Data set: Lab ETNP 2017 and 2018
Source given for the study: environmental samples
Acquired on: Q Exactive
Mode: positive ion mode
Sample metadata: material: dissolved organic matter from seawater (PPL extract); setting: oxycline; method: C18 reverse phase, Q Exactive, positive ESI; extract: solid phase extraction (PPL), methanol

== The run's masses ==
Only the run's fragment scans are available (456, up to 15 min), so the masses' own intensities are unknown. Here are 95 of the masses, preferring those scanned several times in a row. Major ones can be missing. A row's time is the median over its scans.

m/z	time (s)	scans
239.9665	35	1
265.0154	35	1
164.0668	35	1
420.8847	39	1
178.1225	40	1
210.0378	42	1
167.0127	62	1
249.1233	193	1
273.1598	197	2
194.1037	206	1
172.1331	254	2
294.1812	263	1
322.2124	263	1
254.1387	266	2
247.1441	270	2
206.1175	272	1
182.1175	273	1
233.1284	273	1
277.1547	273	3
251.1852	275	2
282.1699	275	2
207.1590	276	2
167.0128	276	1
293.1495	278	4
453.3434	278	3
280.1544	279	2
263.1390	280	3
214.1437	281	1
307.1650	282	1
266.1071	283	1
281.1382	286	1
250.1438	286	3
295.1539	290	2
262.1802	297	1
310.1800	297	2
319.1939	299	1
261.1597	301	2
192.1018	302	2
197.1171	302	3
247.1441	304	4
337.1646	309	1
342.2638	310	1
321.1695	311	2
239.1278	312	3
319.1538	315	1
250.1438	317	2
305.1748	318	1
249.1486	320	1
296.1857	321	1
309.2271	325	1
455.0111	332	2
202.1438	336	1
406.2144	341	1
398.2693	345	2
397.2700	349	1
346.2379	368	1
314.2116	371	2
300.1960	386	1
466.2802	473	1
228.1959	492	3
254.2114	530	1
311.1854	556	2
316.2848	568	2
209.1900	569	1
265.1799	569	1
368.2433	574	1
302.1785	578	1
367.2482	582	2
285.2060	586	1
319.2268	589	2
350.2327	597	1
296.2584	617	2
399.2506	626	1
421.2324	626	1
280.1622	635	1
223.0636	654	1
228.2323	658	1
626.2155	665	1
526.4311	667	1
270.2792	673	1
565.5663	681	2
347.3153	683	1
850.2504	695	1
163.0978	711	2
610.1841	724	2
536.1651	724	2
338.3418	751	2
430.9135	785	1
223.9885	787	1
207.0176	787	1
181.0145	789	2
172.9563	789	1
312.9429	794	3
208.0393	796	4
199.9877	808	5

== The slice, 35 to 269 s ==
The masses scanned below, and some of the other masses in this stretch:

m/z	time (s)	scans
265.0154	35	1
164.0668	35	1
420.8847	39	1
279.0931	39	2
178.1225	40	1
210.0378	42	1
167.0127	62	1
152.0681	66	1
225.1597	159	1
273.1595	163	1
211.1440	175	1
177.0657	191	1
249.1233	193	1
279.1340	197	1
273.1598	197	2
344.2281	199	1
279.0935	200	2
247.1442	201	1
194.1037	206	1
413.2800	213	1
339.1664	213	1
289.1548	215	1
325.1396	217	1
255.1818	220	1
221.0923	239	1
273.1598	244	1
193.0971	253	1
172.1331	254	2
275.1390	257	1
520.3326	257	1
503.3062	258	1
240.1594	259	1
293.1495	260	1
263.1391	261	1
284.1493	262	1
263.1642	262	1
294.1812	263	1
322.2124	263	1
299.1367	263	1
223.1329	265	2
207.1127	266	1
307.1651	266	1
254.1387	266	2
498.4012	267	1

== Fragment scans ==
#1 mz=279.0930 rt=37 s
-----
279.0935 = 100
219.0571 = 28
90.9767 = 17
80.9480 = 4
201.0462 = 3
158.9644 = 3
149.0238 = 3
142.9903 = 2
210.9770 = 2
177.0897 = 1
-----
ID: Composition C18H16OP+; not identified further.

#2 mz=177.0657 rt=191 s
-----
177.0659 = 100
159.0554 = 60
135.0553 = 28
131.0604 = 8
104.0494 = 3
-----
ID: C9H9N2O2+; most likely C9H8N2O2 as [M+H]+. No structure assigned.
Peak formulas, by exact mass: 177.0659 C9H9N2O2+ precursor | 159.0554 C9H7N2O+ loss of H2O | 135.0553 C7H7N2O+ loss of C2H2O | 131.0604 C8H7N2+ loss of CH2O2 | 104.0494 C7H6N+ loss of C2H3NO2

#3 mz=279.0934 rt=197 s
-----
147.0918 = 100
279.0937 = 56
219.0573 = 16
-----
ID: Composition C18H16OP+; not identified further. A better scan would help confirm this. Some main peaks are unassigned, so the spectrum may be mixed.

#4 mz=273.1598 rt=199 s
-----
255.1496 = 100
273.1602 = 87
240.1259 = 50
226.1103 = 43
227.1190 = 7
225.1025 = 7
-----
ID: C16H21N2O2+; most likely C16H20N2O2 as [M+H]+. No structure assigned.
Peak formulas, by exact mass: 273.1602 C16H21N2O2+ precursor | 255.1496 C16H19N2O+ loss of H2O | 240.1259 C15H16N2O+• | 227.1190 C14H15N2O+ loss of C2H6O | 226.1103 C14H14N2O+• | 225.1025 C14H13N2O+

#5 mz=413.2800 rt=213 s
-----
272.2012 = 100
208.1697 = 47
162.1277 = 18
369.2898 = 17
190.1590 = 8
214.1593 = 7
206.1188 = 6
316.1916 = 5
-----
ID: C25H37N2O3+; most likely C25H36N2O3 as [M+H]+. No structure assigned.
Peak formulas, by exact mass: 369.2898 C24H37N2O+ loss of CO2 | 316.1916 C19H26NO3+ loss of C6H11N | 272.2012 C18H26NO+ | 214.1593 C15H20N+ | 208.1697 C13H22NO+ | 190.1590 C13H20N+ | 162.1277 C11H16N+

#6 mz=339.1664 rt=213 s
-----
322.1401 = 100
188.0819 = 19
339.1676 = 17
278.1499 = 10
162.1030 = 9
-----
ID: C15H23N4O5+; most likely C15H22N4O5 as [M+H]+. No structure assigned.
Peak formulas, by exact mass: 339.1676 C15H23N4O5+ precursor | 322.1401 C15H20N3O5+ loss of NH3 | 278.1499 C14H20N3O3+ loss of CH3NO2 | 188.0819 C10H10N3O+ | 162.1030 C9H12N3+
Structure candidates for C15H22N4O5 [M+H]+, most likely first: Cc1cc2nc(NC(N)=O)n(CC(O)C(O)C(O)CO)c2cc1C (in silico), p=0.14 | other, p=0.86

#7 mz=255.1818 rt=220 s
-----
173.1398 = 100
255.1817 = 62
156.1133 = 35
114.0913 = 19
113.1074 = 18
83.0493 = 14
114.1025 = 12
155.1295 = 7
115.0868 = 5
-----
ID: C12H23N4O2+; most likely C12H22N4O2 as [M+H]+. No structure assigned.
Peak formulas, by exact mass: 255.1817 C12H23N4O2+ precursor | 173.1398 C7H17N4O+ loss of C5H6O | 156.1133 C7H14N3O+ loss of C5H9NO | 155.1295 C7H15N4+ | 115.0868 C5H11N2O+ | 114.1025 C5H12N3+ | 114.0913 C6H12NO+ | 113.1074 C6H13N2+ | 83.0493 C5H7O+

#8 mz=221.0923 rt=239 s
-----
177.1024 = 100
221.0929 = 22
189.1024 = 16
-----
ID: C11H13N2O3+; most likely C11H12N2O3 as [M+H]+. No structure assigned.
Peak formulas, by exact mass: 221.0929 C11H13N2O3+ precursor | 177.1024 C10H13N2O+ loss of CO2

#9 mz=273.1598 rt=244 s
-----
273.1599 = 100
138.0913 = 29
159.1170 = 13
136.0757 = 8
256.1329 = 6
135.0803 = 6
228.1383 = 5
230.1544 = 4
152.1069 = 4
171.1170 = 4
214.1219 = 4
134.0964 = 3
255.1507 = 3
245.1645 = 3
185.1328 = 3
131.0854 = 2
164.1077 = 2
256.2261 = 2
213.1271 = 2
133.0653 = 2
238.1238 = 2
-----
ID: C16H21N2O2+; most likely C16H20N2O2 as [M+H]+. No structure assigned.
Peak formulas, by exact mass: 273.1599 C16H21N2O2+ precursor | 256.1329 C16H18NO2+ loss of NH3 | 245.1645 C15H21N2O+ loss of CO | 230.1544 C15H20NO+ loss of HNCO | 228.1383 C15H18NO+ loss of CH3NO | 214.1219 C14H16NO+ loss of C2H5NO | 213.1271 C15H17O+ loss of CH4N2O | 185.1328 C14H17+ loss of C2H4N2O2 | 171.1170 C13H15+ | 164.1077 C10H14NO+ | 159.1170 C12H15+ | 152.1069 C9H14NO+ | 138.0913 C8H12NO+ | 136.0757 C8H10NO+ | 135.0803 C9H11O+ | 134.0964 C9H12N+ | 133.0653 C9H9O+ | 131.0854 C10H11+

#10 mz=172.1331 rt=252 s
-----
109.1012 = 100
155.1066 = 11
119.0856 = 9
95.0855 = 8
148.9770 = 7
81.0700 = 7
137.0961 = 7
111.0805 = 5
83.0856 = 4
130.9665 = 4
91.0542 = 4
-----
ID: C9H18NO2+; most likely C9H14O2 as [M+NH4]+. No structure assigned.
Peak formulas, by exact mass: 155.1066 C9H15O2+ loss of NH3 | 137.0961 C9H13O+ loss of H2O + NH3 | 119.0856 C9H11+ loss of 2 H2O + NH3 | 111.0805 C7H11O+ loss of C2H7NO | 109.1012 C8H13+ loss of CH5NO2 | 95.0855 C7H11+ loss of C2H7NO2 | 91.0542 C7H7+ | 83.0856 C6H11+ loss of C3H7NO2 | 81.0700 C6H9+ loss of C3H9NO2

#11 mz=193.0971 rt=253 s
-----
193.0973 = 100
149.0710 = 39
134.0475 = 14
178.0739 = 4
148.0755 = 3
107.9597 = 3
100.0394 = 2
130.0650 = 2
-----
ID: C10H13N2O2+; most likely C10H12N2O2 as [M+H]+. No structure assigned.
Peak formulas, by exact mass: 193.0973 C10H13N2O2+ precursor | 178.0739 C9H10N2O2+• | 149.0710 C8H9N2O+ loss of C2H4O | 148.0755 C9H10NO+ loss of CH3NO | 134.0475 C7H6N2O+• | 130.0650 C9H8N+ loss of CH5NO2 | 100.0394 C4H6NO2+ loss of C6H7N

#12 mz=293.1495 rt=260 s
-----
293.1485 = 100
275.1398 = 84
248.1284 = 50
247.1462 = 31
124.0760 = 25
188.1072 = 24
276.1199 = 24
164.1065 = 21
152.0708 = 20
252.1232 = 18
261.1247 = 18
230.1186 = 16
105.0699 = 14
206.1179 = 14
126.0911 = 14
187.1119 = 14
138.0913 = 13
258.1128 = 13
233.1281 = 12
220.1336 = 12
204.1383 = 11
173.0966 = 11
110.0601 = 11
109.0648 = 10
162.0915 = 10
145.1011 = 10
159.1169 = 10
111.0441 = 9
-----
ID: C15H21N2O4+; most likely C15H20N2O4 as [M+H]+. No structure assigned.
Peak formulas, by exact mass: 293.1485 C15H21N2O4+ precursor | 275.1398 C15H19N2O3+ loss of H2O | 258.1128 C15H16NO3+ loss of H2O + NH3 | 252.1232 C13H18NO4+ loss of C2H3N | 248.1284 C14H18NO3+ loss of CH3NO | 233.1281 C13H17N2O2+ loss of C2H4O2 | 230.1186 C14H16NO2+ loss of CH5NO2 | 220.1336 C13H18NO2+ loss of C2H3NO2 | 206.1179 C12H16NO2+ loss of C3H5NO2 | 204.1383 C13H18NO+ loss of C2H3NO3 | 188.1072 C12H14NO+ | 187.1119 C13H15O+ | 173.0966 C12H13O+ | 164.1065 C10H14NO+ | 162.0915 C10H12NO+ | 159.1169 C12H15+ | 152.0708 C8H10NO2+ | 145.1011 C11H13+ | 138.0913 C8H12NO+ | 126.0911 C7H12NO+ | 124.0760 C7H10NO+ | 111.0441 C6H7O2+ | 110.0601 C6H8NO+ | 109.0648 C7H9O+ | 105.0699 C8H9+
Structure candidates for C15H20N2O4 [M+H]+, most likely first: Bripiodionen, CC(C)C1OC(=C2C(=O)C(CC(N)=O)N=C2O)C=CC1C, p=0.17 | Epiderstatin, CC1CC(C)C(O)=NC1=CC(=O)CC1CC(=O)N=C(O)C1, p=0.09 | other, p=0.74

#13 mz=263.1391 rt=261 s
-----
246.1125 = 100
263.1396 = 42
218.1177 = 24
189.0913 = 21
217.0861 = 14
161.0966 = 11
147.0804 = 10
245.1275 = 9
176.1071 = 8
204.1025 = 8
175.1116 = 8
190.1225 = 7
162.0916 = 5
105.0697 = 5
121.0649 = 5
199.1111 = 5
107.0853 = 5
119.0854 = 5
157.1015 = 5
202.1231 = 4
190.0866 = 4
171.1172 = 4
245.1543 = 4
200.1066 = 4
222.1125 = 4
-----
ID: Composition C14H19N2O3+; not identified further.
Peak formulas, by exact mass: 263.1396 C14H19N2O3+ precursor | 246.1125 C14H16NO3+ loss of NH3 | 222.1125 C12H16NO3+ loss of C2H3N | 218.1177 C13H16NO2+ loss of CH3NO | 217.0861 C13H13O3+ loss of CH6N2 | 204.1025 C12H14NO2+ loss of C2H5NO | 202.1231 C13H16NO+ loss of CH3NO2 | 200.1066 C13H14NO+ loss of CH5NO2 | 190.1225 C12H16NO+ loss of C2H3NO2 | 190.0866 C11H12NO2+ loss of C3H7NO | 189.0913 C12H13O2+ loss of C2H6N2O | 176.1071 C11H14NO+ loss of C3H5NO2 | 175.1116 C12H15O+ loss of C2H4N2O2 | 171.1172 C13H15+ loss of CH4N2O3 | 162.0916 C10H12NO+ | 161.0966 C11H13O+ | 157.1015 C12H13+ | 147.0804 C10H11O+ | 121.0649 C8H9O+ | 119.0854 C9H11+ | 107.0853 C8H11+ | 105.0697 C8H9+

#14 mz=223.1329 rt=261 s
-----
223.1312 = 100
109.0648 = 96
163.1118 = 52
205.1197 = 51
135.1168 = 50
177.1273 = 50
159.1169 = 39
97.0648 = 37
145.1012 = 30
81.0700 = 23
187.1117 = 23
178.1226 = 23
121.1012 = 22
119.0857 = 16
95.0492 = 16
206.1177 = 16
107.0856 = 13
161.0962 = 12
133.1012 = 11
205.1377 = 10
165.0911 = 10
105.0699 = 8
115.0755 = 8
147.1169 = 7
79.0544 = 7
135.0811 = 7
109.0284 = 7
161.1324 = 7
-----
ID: Mass differences fit 2 H2O to 187.1117, CH2O2 to 177.1273, C2H4O2 to 163.1118, CH2O2 + H2O to 159.1169. Low-mass fragments fit 165.0911 C10H13O2+, 163.1118 C11H15O+, 161.1324 C12H17+, 159.1169 C12H15+, 147.1169 C11H15+, 145.1012 C11H13+, 135.1168 C10H15+, 133.1012 C10H13+, 121.1012 C9H13+, 119.0857 C9H11+, 115.0755 C6H11O2+, 109.0648 C7H9O+, 109.0284 C6H5O2+, 107.0856 C8H11+, 105.0699 C8H9+, 97.0648 C6H9O+, 95.0492 C6H7O+, 81.0700 C6H9+, 79.0544 C6H7+.

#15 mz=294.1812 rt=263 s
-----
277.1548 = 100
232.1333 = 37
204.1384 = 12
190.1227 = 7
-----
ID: Composition C15H24N3O3+; not identified further.
Peak formulas, by exact mass: 277.1548 C15H21N2O3+ loss of NH3 | 232.1333 C14H18NO2+ loss of CH6N2O | 204.1384 C13H18NO+ loss of C2H6N2O2 | 190.1227 C12H16NO+

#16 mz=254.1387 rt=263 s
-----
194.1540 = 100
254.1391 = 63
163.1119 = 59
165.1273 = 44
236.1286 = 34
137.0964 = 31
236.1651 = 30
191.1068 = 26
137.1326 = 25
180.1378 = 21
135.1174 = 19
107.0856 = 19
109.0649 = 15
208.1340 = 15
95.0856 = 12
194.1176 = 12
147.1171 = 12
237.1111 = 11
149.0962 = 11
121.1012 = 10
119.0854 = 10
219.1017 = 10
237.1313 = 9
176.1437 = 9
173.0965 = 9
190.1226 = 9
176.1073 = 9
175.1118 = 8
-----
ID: Composition C13H20NO4+; not identified further.
Peak formulas, by exact mass: 254.1391 C13H20NO4+ precursor | 236.1286 C13H18NO3+ loss of H2O | 219.1017 C13H15O3+ loss of H2O + NH3 | 208.1340 C12H18NO2+ loss of CH2O2 | 194.1176 C11H16NO2+ loss of C2H4O2 | 191.1068 C12H15O2+ loss of CH5NO2 | 190.1226 C12H16NO+ loss of CH2O2 + H2O | 180.1378 C11H18NO+ loss of C2H2O3 | 176.1437 C12H18N+ loss of CH2O4 | 176.1073 C11H14NO+ loss of C2H6O3 | 175.1118 C12H15O+ loss of CH5NO3 | 173.0965 C12H13O+ | 165.1273 C11H17O+ loss of C2H3NO3 | 163.1119 C11H15O+ loss of C2H5NO3 | 149.0962 C10H13O+ | 147.1171 C11H15+ | 137.1326 C10H17+ | 137.0964 C9H13O+ | 135.1174 C10H15+ | 121.1012 C9H13+ | 119.0854 C9H11+ | 109.0649 C7H9O+ | 107.0856 C8H11+ | 95.0856 C7H11+

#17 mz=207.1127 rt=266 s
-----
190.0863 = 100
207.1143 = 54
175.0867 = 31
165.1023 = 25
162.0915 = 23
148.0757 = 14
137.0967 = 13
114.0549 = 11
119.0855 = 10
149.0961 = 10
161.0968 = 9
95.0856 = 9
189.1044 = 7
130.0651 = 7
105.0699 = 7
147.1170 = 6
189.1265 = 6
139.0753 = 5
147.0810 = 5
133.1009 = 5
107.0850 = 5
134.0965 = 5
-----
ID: Composition C11H15N2O2+; not identified further.
Peak formulas, by exact mass: 207.1143 C11H15N2O2+ precursor | 190.0863 C11H12NO2+ loss of NH3 | 175.0867 C10H11N2O+ loss of CH4O | 165.1023 C9H13N2O+ loss of C2H2O | 162.0915 C10H12NO+ loss of CH3NO | 149.0961 C10H13O+ loss of CH2N2O | 148.0757 C9H10NO+ loss of C2H5NO | 147.0810 C10H11O+ loss of CH4N2O | 139.0753 C8H11O2+ loss of C3H4N2 | 137.0967 C9H13O+ loss of C2H2N2O | 134.0965 C9H12N+ loss of C2H3NO2 | 133.1009 C10H13+ loss of CH2N2O2 | 130.0651 C9H8N+ loss of C2H7NO2 | 119.0855 C9H11+ loss of C2H4N2O2 | 114.0549 C5H8NO2+ loss of C6H7N | 107.0850 C8H11+ | 105.0699 C8H9+ | 95.0856 C7H11+

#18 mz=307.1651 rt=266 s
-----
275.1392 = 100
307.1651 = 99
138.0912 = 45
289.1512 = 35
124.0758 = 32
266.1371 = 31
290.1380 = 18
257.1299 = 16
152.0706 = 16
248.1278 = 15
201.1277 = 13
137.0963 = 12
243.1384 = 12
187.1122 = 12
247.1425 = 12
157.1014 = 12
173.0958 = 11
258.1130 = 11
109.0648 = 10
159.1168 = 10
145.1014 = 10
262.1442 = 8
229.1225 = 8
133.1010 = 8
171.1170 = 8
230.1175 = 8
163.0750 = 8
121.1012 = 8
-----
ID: Ion formula probably C16H23N2O4+. A better scan would help confirm this.
Peak formulas, by exact mass: 307.1651 C16H23N2O4+ precursor | 290.1380 C16H20NO4+ loss of NH3 | 275.1392 C15H19N2O3+ loss of CH4O | 262.1442 C15H20NO3+ loss of CH3NO | 258.1130 C15H16NO3+ | 248.1278 C14H18NO3+ loss of C2H5NO | 230.1175 C14H16NO2+ loss of C2H7NO2 | 229.1225 C15H17O2+ loss of CH6N2O2 | 201.1277 C14H17O+ | 187.1122 C13H15O+ | 173.0958 C12H13O+ | 171.1170 C13H15+ | 163.0750 C10H11O2+ | 159.1168 C12H15+ | 157.1014 C12H13+ | 152.0706 C8H10NO2+ | 145.1014 C11H13+ | 138.0912 C8H12NO+ | 137.0963 C9H13O+ | 133.1010 C10H13+ | 124.0758 C7H10NO+ | 121.1012 C9H13+ | 109.0648 C7H9O+

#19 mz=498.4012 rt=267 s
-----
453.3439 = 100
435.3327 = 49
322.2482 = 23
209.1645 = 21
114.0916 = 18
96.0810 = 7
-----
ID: Mass differences fit C2H7N to 453.3439. Low-mass fragments fit 114.0916 C6H12NO+, 96.0810 C6H10N+.

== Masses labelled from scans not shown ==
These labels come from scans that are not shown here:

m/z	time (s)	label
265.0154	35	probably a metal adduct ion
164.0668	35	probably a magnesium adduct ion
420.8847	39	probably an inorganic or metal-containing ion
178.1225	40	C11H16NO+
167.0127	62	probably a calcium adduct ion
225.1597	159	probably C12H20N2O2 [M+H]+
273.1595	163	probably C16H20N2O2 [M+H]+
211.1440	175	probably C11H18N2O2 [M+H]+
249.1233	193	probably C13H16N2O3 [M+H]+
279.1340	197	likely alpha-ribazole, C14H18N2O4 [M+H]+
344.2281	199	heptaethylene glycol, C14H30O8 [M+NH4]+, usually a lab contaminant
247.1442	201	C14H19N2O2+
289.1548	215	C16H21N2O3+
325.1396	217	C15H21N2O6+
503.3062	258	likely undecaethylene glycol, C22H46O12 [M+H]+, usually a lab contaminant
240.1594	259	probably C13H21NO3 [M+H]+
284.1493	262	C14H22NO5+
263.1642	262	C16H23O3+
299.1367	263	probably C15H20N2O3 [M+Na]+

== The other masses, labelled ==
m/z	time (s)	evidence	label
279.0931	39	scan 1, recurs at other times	probably C18H16OP+ (perhaps background, or a peak's tail)
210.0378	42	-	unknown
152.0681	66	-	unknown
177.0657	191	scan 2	probably C9H8N2O2 [M+H]+
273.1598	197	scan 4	probably C16H20N2O2 [M+H]+
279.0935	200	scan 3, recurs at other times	probably C18H16OP+ (the spectrum may be mixed) (perhaps background, or a peak's tail)
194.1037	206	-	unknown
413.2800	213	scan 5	probably C25H36N2O3 [M+H]+
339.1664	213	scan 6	probably C15H22N4O5 [M+H]+
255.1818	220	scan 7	probably C12H22N4O2 [M+H]+
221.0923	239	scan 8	probably C11H12N2O3 [M+H]+
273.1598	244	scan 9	probably C16H20N2O2 [M+H]+
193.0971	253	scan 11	probably C10H12N2O2 [M+H]+
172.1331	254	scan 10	probably C9H14O2 [M+NH4]+
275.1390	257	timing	probably [M+H-H2O]+ of the molecule that gives 293.1495 (C15H20N2O4)
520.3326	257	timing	probably [M+NH4]+ of the molecule that gives 503.3062 (likely undecaethylene glycol), usually a lab contaminant
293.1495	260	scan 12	probably C15H20N2O4 [M+H]+
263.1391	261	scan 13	C14H19N2O3+
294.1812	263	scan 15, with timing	probably [M+NH4]+ of the molecule that gives 299.1367 (C15H20N2O3)
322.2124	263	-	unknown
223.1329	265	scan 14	unknown
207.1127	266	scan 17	C11H15N2O2+
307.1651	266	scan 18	tentatively C16H23N2O4+
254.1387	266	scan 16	C13H20NO4+
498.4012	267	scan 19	unknown

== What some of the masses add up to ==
- At 258 s, 2 masses probably come from one molecule, likely undecaethylene glycol (C22H46O12), usually a lab contaminant: 503.3062 [M+H]+ and 520.3326 [M+NH4]+.
- At 260 s, 2 masses probably come from one molecule, C15H20N2O4: 293.1495 [M+H]+ and 275.1390 [M+H-H2O]+.
- At 263 s, 2 masses probably come from one molecule, C15H20N2O3: 299.1367 [M+Na]+ and 294.1812 [M+NH4]+.